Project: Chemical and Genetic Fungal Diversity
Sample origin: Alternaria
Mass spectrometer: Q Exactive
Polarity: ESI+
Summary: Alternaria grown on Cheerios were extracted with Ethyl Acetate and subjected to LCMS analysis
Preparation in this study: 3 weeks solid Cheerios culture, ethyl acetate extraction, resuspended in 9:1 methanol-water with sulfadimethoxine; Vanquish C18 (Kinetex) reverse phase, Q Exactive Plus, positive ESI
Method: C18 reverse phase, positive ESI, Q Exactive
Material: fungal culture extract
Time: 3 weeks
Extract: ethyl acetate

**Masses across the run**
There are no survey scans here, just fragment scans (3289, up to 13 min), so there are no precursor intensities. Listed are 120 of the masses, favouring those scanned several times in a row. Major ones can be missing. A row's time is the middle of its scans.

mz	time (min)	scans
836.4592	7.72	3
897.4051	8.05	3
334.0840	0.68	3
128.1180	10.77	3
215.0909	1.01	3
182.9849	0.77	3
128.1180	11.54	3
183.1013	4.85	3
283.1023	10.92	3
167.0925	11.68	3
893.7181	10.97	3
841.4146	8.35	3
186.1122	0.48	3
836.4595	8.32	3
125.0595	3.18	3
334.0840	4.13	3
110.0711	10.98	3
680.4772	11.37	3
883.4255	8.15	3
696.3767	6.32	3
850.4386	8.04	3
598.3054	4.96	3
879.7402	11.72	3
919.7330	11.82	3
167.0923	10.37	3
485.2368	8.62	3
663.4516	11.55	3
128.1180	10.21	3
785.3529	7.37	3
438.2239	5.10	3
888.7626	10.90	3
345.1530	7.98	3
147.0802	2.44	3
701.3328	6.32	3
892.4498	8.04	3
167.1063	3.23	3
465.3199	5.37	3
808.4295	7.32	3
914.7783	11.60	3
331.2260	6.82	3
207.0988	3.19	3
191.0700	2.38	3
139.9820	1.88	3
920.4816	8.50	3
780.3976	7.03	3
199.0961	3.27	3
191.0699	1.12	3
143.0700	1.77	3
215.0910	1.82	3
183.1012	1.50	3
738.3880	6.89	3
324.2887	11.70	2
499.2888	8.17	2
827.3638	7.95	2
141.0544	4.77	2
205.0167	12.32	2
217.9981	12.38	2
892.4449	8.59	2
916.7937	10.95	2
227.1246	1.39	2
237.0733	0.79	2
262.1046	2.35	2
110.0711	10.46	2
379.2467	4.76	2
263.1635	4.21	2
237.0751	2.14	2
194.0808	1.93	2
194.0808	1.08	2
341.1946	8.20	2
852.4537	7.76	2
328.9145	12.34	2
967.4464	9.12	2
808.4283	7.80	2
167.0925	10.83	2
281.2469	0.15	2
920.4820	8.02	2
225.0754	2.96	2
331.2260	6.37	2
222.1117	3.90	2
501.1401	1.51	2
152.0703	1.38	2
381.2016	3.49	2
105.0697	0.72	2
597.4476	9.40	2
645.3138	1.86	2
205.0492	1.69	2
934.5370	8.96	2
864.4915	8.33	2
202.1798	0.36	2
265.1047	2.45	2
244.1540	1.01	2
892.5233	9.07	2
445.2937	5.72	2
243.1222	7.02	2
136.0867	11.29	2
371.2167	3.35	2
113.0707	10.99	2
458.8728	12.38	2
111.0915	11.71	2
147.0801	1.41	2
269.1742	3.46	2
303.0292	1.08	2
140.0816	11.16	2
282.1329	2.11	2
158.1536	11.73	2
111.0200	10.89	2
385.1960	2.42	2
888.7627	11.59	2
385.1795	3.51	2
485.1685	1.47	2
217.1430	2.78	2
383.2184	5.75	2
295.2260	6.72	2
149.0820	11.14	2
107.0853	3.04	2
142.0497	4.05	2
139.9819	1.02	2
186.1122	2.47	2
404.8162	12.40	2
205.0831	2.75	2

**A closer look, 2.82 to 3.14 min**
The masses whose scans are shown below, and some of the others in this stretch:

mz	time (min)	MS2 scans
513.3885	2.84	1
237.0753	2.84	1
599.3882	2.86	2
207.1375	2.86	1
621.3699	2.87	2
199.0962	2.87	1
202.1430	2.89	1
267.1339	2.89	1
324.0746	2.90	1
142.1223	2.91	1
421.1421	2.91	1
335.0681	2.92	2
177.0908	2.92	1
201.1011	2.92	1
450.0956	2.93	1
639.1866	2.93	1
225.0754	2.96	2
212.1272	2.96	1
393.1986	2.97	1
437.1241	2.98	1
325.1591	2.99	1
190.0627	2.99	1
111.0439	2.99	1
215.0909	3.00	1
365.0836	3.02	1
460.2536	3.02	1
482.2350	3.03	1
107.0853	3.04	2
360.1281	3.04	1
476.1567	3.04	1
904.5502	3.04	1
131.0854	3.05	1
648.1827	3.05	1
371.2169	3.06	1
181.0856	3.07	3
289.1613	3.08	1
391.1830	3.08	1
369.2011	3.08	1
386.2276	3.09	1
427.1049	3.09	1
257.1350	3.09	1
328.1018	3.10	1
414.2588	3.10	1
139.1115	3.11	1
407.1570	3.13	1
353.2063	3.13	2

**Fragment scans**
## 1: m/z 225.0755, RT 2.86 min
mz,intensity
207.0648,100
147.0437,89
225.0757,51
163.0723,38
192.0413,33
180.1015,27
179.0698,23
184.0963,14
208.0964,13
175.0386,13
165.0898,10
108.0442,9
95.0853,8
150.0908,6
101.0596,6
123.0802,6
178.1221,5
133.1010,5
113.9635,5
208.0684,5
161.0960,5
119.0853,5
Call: Ion C11H13O5+, likely [M+H]+ of C11H12O5; structure open. Confidence 0.99.
Annotated peaks: m/z 225.0757 C11H13O5+ (precursor); m/z 207.0648 C11H11O4+ (H2O lost); m/z 192.0413 C10H8O4+•; m/z 179.0698 C10H11O3+ (CH2O2 lost); m/z 175.0386 C10H7O3+; m/z 147.0437 C9H7O2+ (C2H6O3 lost); m/z 123.0802 C8H11O+; m/z 119.0853 C9H11+; m/z 101.0596 C5H9O2+; m/z 95.0853 C7H11+

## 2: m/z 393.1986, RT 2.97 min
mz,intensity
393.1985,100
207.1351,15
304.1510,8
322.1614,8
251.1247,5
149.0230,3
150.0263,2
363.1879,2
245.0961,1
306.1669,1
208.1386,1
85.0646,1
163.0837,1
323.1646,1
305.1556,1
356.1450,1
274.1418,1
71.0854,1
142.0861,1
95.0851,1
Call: Tentative composition C18H30N2NaO6+. Confidence 0.82.
Annotated peaks: m/z 393.1985 C18H30N2NaO6+ (precursor); m/z 363.1879 C17H28N2NaO5+ (CH2O lost); m/z 322.1614 C15H25NNaO5+ (C3H5NO lost); m/z 306.1669 C15H25NNaO4+ (C3H5NO2 lost); m/z 304.1510 C15H23NNaO4+ (C3H7NO2 lost); m/z 274.1418 C14H21NNaO3+; m/z 251.1247 C12H20NaO4+; m/z 207.1351 C11H20NaO2+; m/z 163.0837 C7H12N2NaO+; m/z 149.0230 C8H5O3+; m/z 85.0646 C5H9O+; m/z 71.0854 C5H11+

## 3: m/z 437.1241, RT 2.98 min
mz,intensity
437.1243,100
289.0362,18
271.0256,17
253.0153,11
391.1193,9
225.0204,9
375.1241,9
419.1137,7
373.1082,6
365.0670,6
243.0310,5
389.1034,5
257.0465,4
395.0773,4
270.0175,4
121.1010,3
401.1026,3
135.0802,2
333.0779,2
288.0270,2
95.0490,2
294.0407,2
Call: Mass differences fit H2O to 419.1137, C3H6 to 395.0773, CH2O2 to 391.1193, CH2O2 + H2O to 373.1082. By mass alone: 135.0802 C9H11O+, 121.1010 C9H13+, 95.0490 C6H7O+. Ranked ion formulas (unconfirmed): C25H17N4O4+ 0.29. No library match.

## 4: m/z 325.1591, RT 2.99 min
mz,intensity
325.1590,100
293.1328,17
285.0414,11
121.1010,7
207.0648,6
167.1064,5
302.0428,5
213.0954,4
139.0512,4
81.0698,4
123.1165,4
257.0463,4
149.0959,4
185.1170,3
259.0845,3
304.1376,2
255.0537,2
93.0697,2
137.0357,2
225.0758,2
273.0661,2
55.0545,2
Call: Tentatively COCN(COC)c1nc(N)nc(N(COC)COC)n1 or a related isomer (C11H22N6O4, [M+Na]+). Another ion of the same compound would help confirm this. Confidence 0.60.
Annotated peaks: m/z 325.1590 C11H22N6NaO4+ (precursor); m/z 293.1328 C10H18N6NaO3+ (CH4O lost); m/z 213.0954 C6H14N4NaO3+; m/z 93.0697 C7H9+; m/z 81.0698 C6H9+; m/z 55.0545 C4H7+

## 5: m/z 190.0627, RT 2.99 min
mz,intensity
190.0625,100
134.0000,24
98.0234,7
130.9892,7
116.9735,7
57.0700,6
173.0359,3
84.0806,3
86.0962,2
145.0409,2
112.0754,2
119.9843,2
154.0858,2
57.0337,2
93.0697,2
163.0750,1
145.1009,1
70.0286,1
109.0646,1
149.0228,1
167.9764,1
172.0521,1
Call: Ion C8H13ClNO2+, likely [M+H]+ of C8H12ClNO2; structure open. Confidence 0.86.
Annotated peaks: m/z 190.0625 C8H13ClNO2+ (precursor); m/z 173.0359 C8H10ClO2+ (NH3 lost); m/z 154.0858 C8H12NO2+ (HCl lost); m/z 145.0409 C7H10ClO+ (CH3NO lost); m/z 134.0000 C4H5ClNO2+ (C4H8 lost); m/z 130.9892 C5H4ClO2+ (C3H9N lost); m/z 119.9843 C3H3ClNO2+ (C5H10 lost); m/z 116.9735 C4H2ClO2+ (C4H11N lost); m/z 112.0754 C6H10NO+ (C2H3ClO lost); m/z 109.0646 C7H9O+ (CH4ClNO lost); m/z 98.0234 C4H4NO2+ (C4H9Cl lost); m/z 93.0697 C7H9+ (CH4ClNO2 lost); m/z 86.0962 C5H12N+; m/z 84.0806 C5H10N+; m/z 70.0286 C3H4NO+; m/z 57.0700 C4H9+; m/z 57.0337 C3H5O+

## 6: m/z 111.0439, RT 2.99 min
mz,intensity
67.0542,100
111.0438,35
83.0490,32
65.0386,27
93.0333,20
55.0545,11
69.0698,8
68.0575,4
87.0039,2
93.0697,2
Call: The ion is C6H7O2+. Confidence 1.00.
Annotated peaks: m/z 111.0438 C6H7O2+ (precursor); m/z 93.0333 C6H5O+ (H2O lost); m/z 83.0490 C5H7O+ (CO lost); m/z 67.0542 C5H7+ (CO2 lost); m/z 65.0386 C5H5+ (CH2O2 lost); m/z 55.0545 C4H7+ (C2O2 lost)

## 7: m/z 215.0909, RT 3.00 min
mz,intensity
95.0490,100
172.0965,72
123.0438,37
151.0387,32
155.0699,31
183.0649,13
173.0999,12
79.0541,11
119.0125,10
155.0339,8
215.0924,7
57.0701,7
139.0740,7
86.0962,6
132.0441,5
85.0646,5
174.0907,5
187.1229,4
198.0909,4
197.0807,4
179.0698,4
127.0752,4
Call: Ion C10H15O5+, likely [M+H]+ of C10H14O5; structure open. Confidence 0.96.
Annotated peaks: m/z 215.0924 C10H15O5+ (precursor); m/z 197.0807 C10H13O4+ (H2O lost); m/z 183.0649 C9H11O4+ (CH4O lost); m/z 179.0698 C10H11O3+ (2 H2O lost); m/z 155.0699 C8H11O3+ (C2H4O2 lost); m/z 155.0339 C7H7O4+ (C3H8O lost); m/z 151.0387 C8H7O3+; m/z 123.0438 C7H7O2+ (C3H8O3 lost); m/z 95.0490 C6H7O+; m/z 85.0646 C5H9O+; m/z 79.0541 C6H7+; m/z 57.0701 C4H9+

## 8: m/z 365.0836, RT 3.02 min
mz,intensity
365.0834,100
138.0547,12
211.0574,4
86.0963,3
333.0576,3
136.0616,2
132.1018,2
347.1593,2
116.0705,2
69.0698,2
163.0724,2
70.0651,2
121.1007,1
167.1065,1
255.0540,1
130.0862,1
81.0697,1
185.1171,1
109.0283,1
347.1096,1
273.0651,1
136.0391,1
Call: Mass differences fit CH4O to 333.0576. By mass alone: 167.1065 C10H15O2+, 138.0547 C7H8NO2+, 136.0616 C5H6N5+, 132.1018 C6H14NO2+, 130.0862 C6H12NO2+, 121.1007 C9H13+, 116.0705 C5H10NO2+, 109.0283 C6H5O2+, 86.0963 C5H12N+, 81.0697 C6H9+, 70.0651 C4H8N+, 69.0698 C5H9+. No confident formula. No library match.

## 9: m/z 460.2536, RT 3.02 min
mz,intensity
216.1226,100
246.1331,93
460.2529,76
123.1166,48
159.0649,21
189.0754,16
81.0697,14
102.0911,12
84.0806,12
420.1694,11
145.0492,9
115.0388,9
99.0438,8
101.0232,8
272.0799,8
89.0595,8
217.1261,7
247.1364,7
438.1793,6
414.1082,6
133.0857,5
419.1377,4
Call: Ion C22H38NO9+, likely [M+H]+ of C22H37NO9; structure open. Confidence 0.84.
Annotated peaks: m/z 460.2529 C22H38NO9+ (precursor); m/z 246.1331 C11H20NO5+; m/z 216.1226 C10H18NO4+; m/z 189.0754 C8H13O5+; m/z 159.0649 C7H11O4+; m/z 145.0492 C6H9O4+; m/z 133.0857 C6H13O3+; m/z 123.1166 C9H15+; m/z 115.0388 C5H7O3+; m/z 102.0911 C5H12NO+; m/z 101.0232 C4H5O3+; m/z 99.0438 C5H7O2+; m/z 89.0595 C4H9O2+; m/z 84.0806 C5H10N+; m/z 81.0697 C6H9+
Possible structures for C22H37NO9 [M+H]+ (probability): 20% COC(=O)CCC(=O)OC1CC(C)(C)N(CCOC(=O)CCC(=O)OCCO)C(C)(C)C1 (in silico); 80% not listed

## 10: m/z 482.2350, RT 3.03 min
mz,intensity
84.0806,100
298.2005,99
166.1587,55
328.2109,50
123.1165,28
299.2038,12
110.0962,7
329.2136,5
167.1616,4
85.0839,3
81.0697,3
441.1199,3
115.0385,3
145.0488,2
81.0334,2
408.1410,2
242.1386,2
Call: Elutes with scan 9, and the two masses fit one molecule, C22H37NO9, as [M+H]+ there and [M+Na]+ here. The ion is then C22H37NNaO9+.
Annotated peaks: m/z 328.2109 C17H30NO5+; m/z 298.2005 C16H28NO4+; m/z 166.1587 C11H20N+; m/z 123.1165 C9H15+; m/z 110.0962 C7H12N+; m/z 84.0806 C5H10N+

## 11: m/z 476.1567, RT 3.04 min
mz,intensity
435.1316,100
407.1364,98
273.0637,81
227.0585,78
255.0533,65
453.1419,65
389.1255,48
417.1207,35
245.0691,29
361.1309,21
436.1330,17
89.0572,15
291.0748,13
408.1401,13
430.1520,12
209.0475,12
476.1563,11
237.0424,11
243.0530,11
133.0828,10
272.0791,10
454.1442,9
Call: Mass differences fit CH2O2 to 430.1520. Ranked ion formulas (unconfirmed): C20H30NO10S+ 0.24. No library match.

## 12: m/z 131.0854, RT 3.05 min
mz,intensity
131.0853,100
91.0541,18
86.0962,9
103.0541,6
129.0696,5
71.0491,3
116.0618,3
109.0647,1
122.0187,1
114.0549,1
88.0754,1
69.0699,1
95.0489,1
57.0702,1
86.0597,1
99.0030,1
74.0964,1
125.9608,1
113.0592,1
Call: Mass differences fit C2H4 to 103.0541. By mass alone: 129.0696 C10H9+, 103.0541 C8H7+, 91.0541 C7H7+. No confident formula. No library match.

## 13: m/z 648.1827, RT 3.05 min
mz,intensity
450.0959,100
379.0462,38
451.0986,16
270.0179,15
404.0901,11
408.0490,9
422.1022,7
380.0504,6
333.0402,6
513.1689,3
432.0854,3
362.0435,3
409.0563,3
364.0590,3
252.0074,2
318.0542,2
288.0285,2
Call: Ranked ion formulas (unconfirmed): C35H31NNaO10+ 0.24. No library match.

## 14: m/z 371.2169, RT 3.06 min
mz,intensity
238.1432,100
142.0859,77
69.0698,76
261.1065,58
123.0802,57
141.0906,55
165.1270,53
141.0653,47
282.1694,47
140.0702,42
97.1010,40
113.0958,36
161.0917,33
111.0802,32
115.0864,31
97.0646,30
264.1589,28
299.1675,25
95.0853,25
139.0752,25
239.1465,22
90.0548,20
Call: The ion is C18H31N2O6+. Another ion of the same compound would help confirm this. Confidence 0.90.
Annotated peaks: m/z 282.1694 C15H24NO4+ (C3H7NO2 lost); m/z 264.1589 C15H22NO3+; m/z 238.1432 C13H20NO3+; m/z 165.1270 C11H17O+; m/z 161.0917 C6H13N2O3+; m/z 142.0859 C7H12NO2+; m/z 141.0906 C8H13O2+; m/z 141.0653 C6H9N2O2+; m/z 140.0702 C7H10NO2+; m/z 139.0752 C8H11O2+; m/z 123.0802 C8H11O+; m/z 115.0864 C5H11N2O+; m/z 113.0958 C7H13O+; m/z 111.0802 C7H11O+; m/z 97.1010 C7H13+; m/z 97.0646 C6H9O+; m/z 95.0853 C7H11+; m/z 90.0548 C3H8NO2+; m/z 69.0698 C5H9+

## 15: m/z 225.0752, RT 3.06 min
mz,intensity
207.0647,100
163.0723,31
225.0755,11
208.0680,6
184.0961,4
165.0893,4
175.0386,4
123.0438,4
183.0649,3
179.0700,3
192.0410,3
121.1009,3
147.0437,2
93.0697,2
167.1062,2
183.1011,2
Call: Tentatively Sinapic acid, COc1cc(C=CC(=O)O)cc(OC)c1O or a related isomer (C11H12O5, [M+H]+). Confidence 0.64.
Annotated peaks: m/z 225.0755 C11H13O5+ (precursor); m/z 207.0647 C11H11O4+ (H2O lost); m/z 175.0386 C10H7O3+; m/z 123.0438 C7H7O2+
Possible structures for C11H12O5 [M+H]+ (probability): 13% Sinapic acid, COc1cc(C=CC(=O)O)cc(OC)c1O; 8% 3-(4-hydroxy-2,5-dimethoxyphenyl)prop-2-enoic acid, COc1cc(C=CC(=O)O)c(OC)cc1O; 6% 3-(3-hydroxy-4,5-dimethoxyphenyl)prop-2-enoic acid, COc1cc(C=CC(=O)O)cc(O)c1OC; 3% Erinaceolactone F, COc1cc2c(c(O)c1CCO)COC2=O; 70% not listed

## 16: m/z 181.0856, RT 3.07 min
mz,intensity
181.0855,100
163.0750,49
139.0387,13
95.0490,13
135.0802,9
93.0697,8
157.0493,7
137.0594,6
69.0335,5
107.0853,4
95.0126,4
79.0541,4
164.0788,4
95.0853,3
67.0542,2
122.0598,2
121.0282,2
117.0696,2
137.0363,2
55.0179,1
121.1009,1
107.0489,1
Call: The ion is C10H13O3+. Confidence 1.00.
Annotated peaks: m/z 181.0855 C10H13O3+ (precursor); m/z 163.0750 C10H11O2+ (H2O lost); m/z 139.0387 C7H7O3+ (C3H6 lost); m/z 137.0594 C8H9O2+ (C2H4O lost); m/z 135.0802 C9H11O+ (CH2O2 lost); m/z 107.0853 C8H11+ (C2H2O3 lost); m/z 95.0853 C7H11+ (C3H2O3 lost); m/z 95.0490 C6H7O+ (C4H6O2 lost); m/z 95.0126 C5H3O2+ (C5H10O lost); m/z 93.0697 C7H9+ (C3H4O3 lost); m/z 79.0541 C6H7+; m/z 69.0335 C4H5O+; m/z 67.0542 C5H7+

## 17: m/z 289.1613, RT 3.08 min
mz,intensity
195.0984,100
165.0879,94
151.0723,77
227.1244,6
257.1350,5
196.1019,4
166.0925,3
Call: [M+H]+ of C10H20N6O4; best candidate, uncertain: COCN(CO)c1nc(N)nc(N(COC)COC)n1. Confidence 0.50.
Annotated peaks: m/z 257.1350 C9H17N6O3+ (CH4O lost); m/z 227.1244 C8H15N6O2+ (C2H6O2 lost); m/z 195.0984 C7H11N6O+
Possible structures for C10H20N6O4 [M+H]+ (probability): 50% COCN(CO)c1nc(N)nc(N(COC)COC)n1; 13% COCNc1nc(NCOC)nc(N(CO)COC)n1; 37% not listed

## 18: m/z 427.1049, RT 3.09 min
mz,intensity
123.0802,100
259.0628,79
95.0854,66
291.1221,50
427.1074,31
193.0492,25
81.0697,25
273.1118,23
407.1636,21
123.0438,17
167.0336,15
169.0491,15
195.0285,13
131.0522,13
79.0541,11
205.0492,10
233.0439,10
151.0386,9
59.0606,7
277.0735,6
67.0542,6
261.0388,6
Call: The ion is C19H23O9S+. Confidence 0.99.
Annotated peaks: m/z 427.1074 C19H23O9S+ (precursor); m/z 291.1221 C16H19O5+; m/z 277.0735 C11H17O6S+; m/z 273.1118 C16H17O4+; m/z 261.0388 C13H9O6+; m/z 259.0628 C11H15O5S+; m/z 233.0439 C12H9O5+; m/z 205.0492 C11H9O4+; m/z 195.0285 C9H7O5+; m/z 193.0492 C10H9O4+; m/z 169.0491 C8H9O4+; m/z 167.0336 C8H7O4+; m/z 151.0386 C8H7O3+; m/z 131.0522 C6H11OS+; m/z 123.0802 C8H11O+; m/z 123.0438 C7H7O2+; m/z 95.0854 C7H11+; m/z 81.0697 C6H9+; m/z 79.0541 C6H7+; m/z 67.0542 C5H7+

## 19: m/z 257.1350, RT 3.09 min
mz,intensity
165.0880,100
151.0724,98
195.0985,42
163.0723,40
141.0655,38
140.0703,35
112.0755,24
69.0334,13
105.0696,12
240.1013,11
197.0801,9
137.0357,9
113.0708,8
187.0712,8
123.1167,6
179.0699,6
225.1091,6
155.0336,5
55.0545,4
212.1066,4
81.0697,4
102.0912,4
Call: By mass alone: 105.0696 C8H9+. No confident formula. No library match.

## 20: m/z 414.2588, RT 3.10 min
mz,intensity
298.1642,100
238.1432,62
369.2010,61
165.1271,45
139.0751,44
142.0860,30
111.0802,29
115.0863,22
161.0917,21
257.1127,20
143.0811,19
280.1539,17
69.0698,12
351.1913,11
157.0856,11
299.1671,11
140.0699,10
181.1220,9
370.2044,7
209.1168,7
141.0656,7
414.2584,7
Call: Mass differences fit C2H7N to 369.2010. Ranked ion formulas (unconfirmed): C20H36N3O6+ 0.73. The first would be C20H35N3O6 as [M+H]+. If C20H36N3O6+: assigned product ions: 369.2010 C18H29N2O6+, 351.1913 C18H27N2O5+, 298.1642 C15H24NO5+, 280.1539 C15H22NO4+, 257.1127 C11H17N2O5+, 238.1432 C13H20NO3+, 209.1168 C12H17O3+, 181.1220 C11H17O2+, 165.1271 C11H17O+, 161.0917 C6H13N2O3+, 157.0856 C8H13O3+, 143.0811 C6H11N2O2+, 142.0860 C7H12NO2+, 141.0656 C6H9N2O2+, 140.0699 C7H10NO2+, 139.0751 C8H11O2+, 115.0863 C5H11N2O+, 111.0802 C7H11O+, 69.0698 C5H9+. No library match.

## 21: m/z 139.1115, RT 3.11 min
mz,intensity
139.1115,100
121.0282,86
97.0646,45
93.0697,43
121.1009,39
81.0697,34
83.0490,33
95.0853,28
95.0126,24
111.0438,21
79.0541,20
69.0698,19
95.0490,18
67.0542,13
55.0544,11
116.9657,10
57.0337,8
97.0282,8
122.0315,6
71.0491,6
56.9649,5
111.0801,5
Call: Ion C9H15O+, likely [M+H]+ of C9H14O; structure open. Confidence 0.91.
Annotated peaks: m/z 139.1115 C9H15O+ (precursor); m/z 121.1009 C9H13+ (H2O lost); m/z 111.0801 C7H11O+ (C2H4 lost); m/z 97.0646 C6H9O+ (C3H6 lost); m/z 95.0853 C7H11+ (C2H4O lost); m/z 95.0490 C6H7O+ (C3H8 lost); m/z 93.0697 C7H9+ (C2H6O lost); m/z 83.0490 C5H7O+ (C4H8 lost); m/z 81.0697 C6H9+ (C3H6O lost); m/z 79.0541 C6H7+ (C3H8O lost); m/z 71.0491 C4H7O+ (C5H8 lost); m/z 69.0698 C5H9+ (C4H6O lost); m/z 67.0542 C5H7+ (C4H8O lost); m/z 57.0337 C3H5O+ (C6H10 lost); m/z 55.0544 C4H7+ (C5H8O lost)

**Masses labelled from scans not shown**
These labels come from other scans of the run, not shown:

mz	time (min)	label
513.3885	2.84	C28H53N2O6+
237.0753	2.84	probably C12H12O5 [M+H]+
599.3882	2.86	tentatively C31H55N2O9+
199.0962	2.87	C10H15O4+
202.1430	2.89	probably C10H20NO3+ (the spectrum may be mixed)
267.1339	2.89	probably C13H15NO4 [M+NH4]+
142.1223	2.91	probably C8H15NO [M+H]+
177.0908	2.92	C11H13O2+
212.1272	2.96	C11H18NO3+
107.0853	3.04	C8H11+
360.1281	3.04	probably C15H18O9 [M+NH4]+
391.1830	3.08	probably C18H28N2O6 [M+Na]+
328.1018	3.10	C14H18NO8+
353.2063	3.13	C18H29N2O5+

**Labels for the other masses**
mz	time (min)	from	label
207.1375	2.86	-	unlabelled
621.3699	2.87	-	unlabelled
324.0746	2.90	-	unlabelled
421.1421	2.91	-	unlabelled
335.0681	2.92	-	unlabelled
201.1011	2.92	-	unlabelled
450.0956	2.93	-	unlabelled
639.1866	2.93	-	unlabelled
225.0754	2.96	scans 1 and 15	tentatively Sinapic acid or an isomer, C11H12O5 [M+H]+
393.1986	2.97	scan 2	tentatively C18H30N2NaO6+
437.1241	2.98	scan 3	unlabelled
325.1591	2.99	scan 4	tentatively COCN(COC)c1nc(N)nc(N(COC)COC)n1 or an isomer, C11H22N6O4 [M+Na]+, usually a lab contaminant
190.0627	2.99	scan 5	probably C8H12ClNO2 [M+H]+
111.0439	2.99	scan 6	C6H7O2+
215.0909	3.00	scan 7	probably C10H14O5 [M+H]+
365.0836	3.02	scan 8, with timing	probably [M+Na]+ of the molecule that gives 360.1281 (C15H18O9)
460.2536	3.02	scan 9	probably C22H37NO9 [M+H]+
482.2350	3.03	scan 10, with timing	probably [M+Na]+ of the molecule that gives 460.2536 (C22H37NO9)
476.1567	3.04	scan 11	unlabelled
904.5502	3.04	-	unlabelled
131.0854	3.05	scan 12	unlabelled
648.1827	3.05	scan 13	unlabelled
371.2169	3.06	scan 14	probably C18H31N2O6+
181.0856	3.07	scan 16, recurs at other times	C10H13O3+ (perhaps background, or a peak's tail)
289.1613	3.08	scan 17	tentatively COCN(CO)c1nc(N)nc(N(COC)COC)n1, C10H20N6O4 [M+H]+, usually a lab contaminant
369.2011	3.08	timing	probably [M+H]+ of the molecule that gives 391.1830 (C18H28N2O6)
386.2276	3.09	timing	probably [M+NH4]+ of the molecule that gives 391.1830 (C18H28N2O6)
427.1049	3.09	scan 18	C19H23O9S+
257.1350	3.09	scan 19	unlabelled
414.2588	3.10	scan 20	unlabelled
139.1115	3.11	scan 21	probably C9H14O [M+H]+
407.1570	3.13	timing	probably [M+K]+ of the molecule that gives 391.1830 (C18H28N2O6)

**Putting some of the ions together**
- At 3.02 min, 2 masses probably come from one molecule, C22H37NO9: 460.2536 [M+H]+ and 482.2350 [M+Na]+.
- At 3.04 min, 2 masses probably come from one molecule, C15H18O9: 360.1281 [M+NH4]+ and 365.0836 [M+Na]+.
- At 3.08 min, 4 masses probably come from one molecule, C18H28N2O6: 391.1830 [M+Na]+, 369.2011 [M+H]+, 386.2276 [M+NH4]+ and 407.1570 [M+K]+.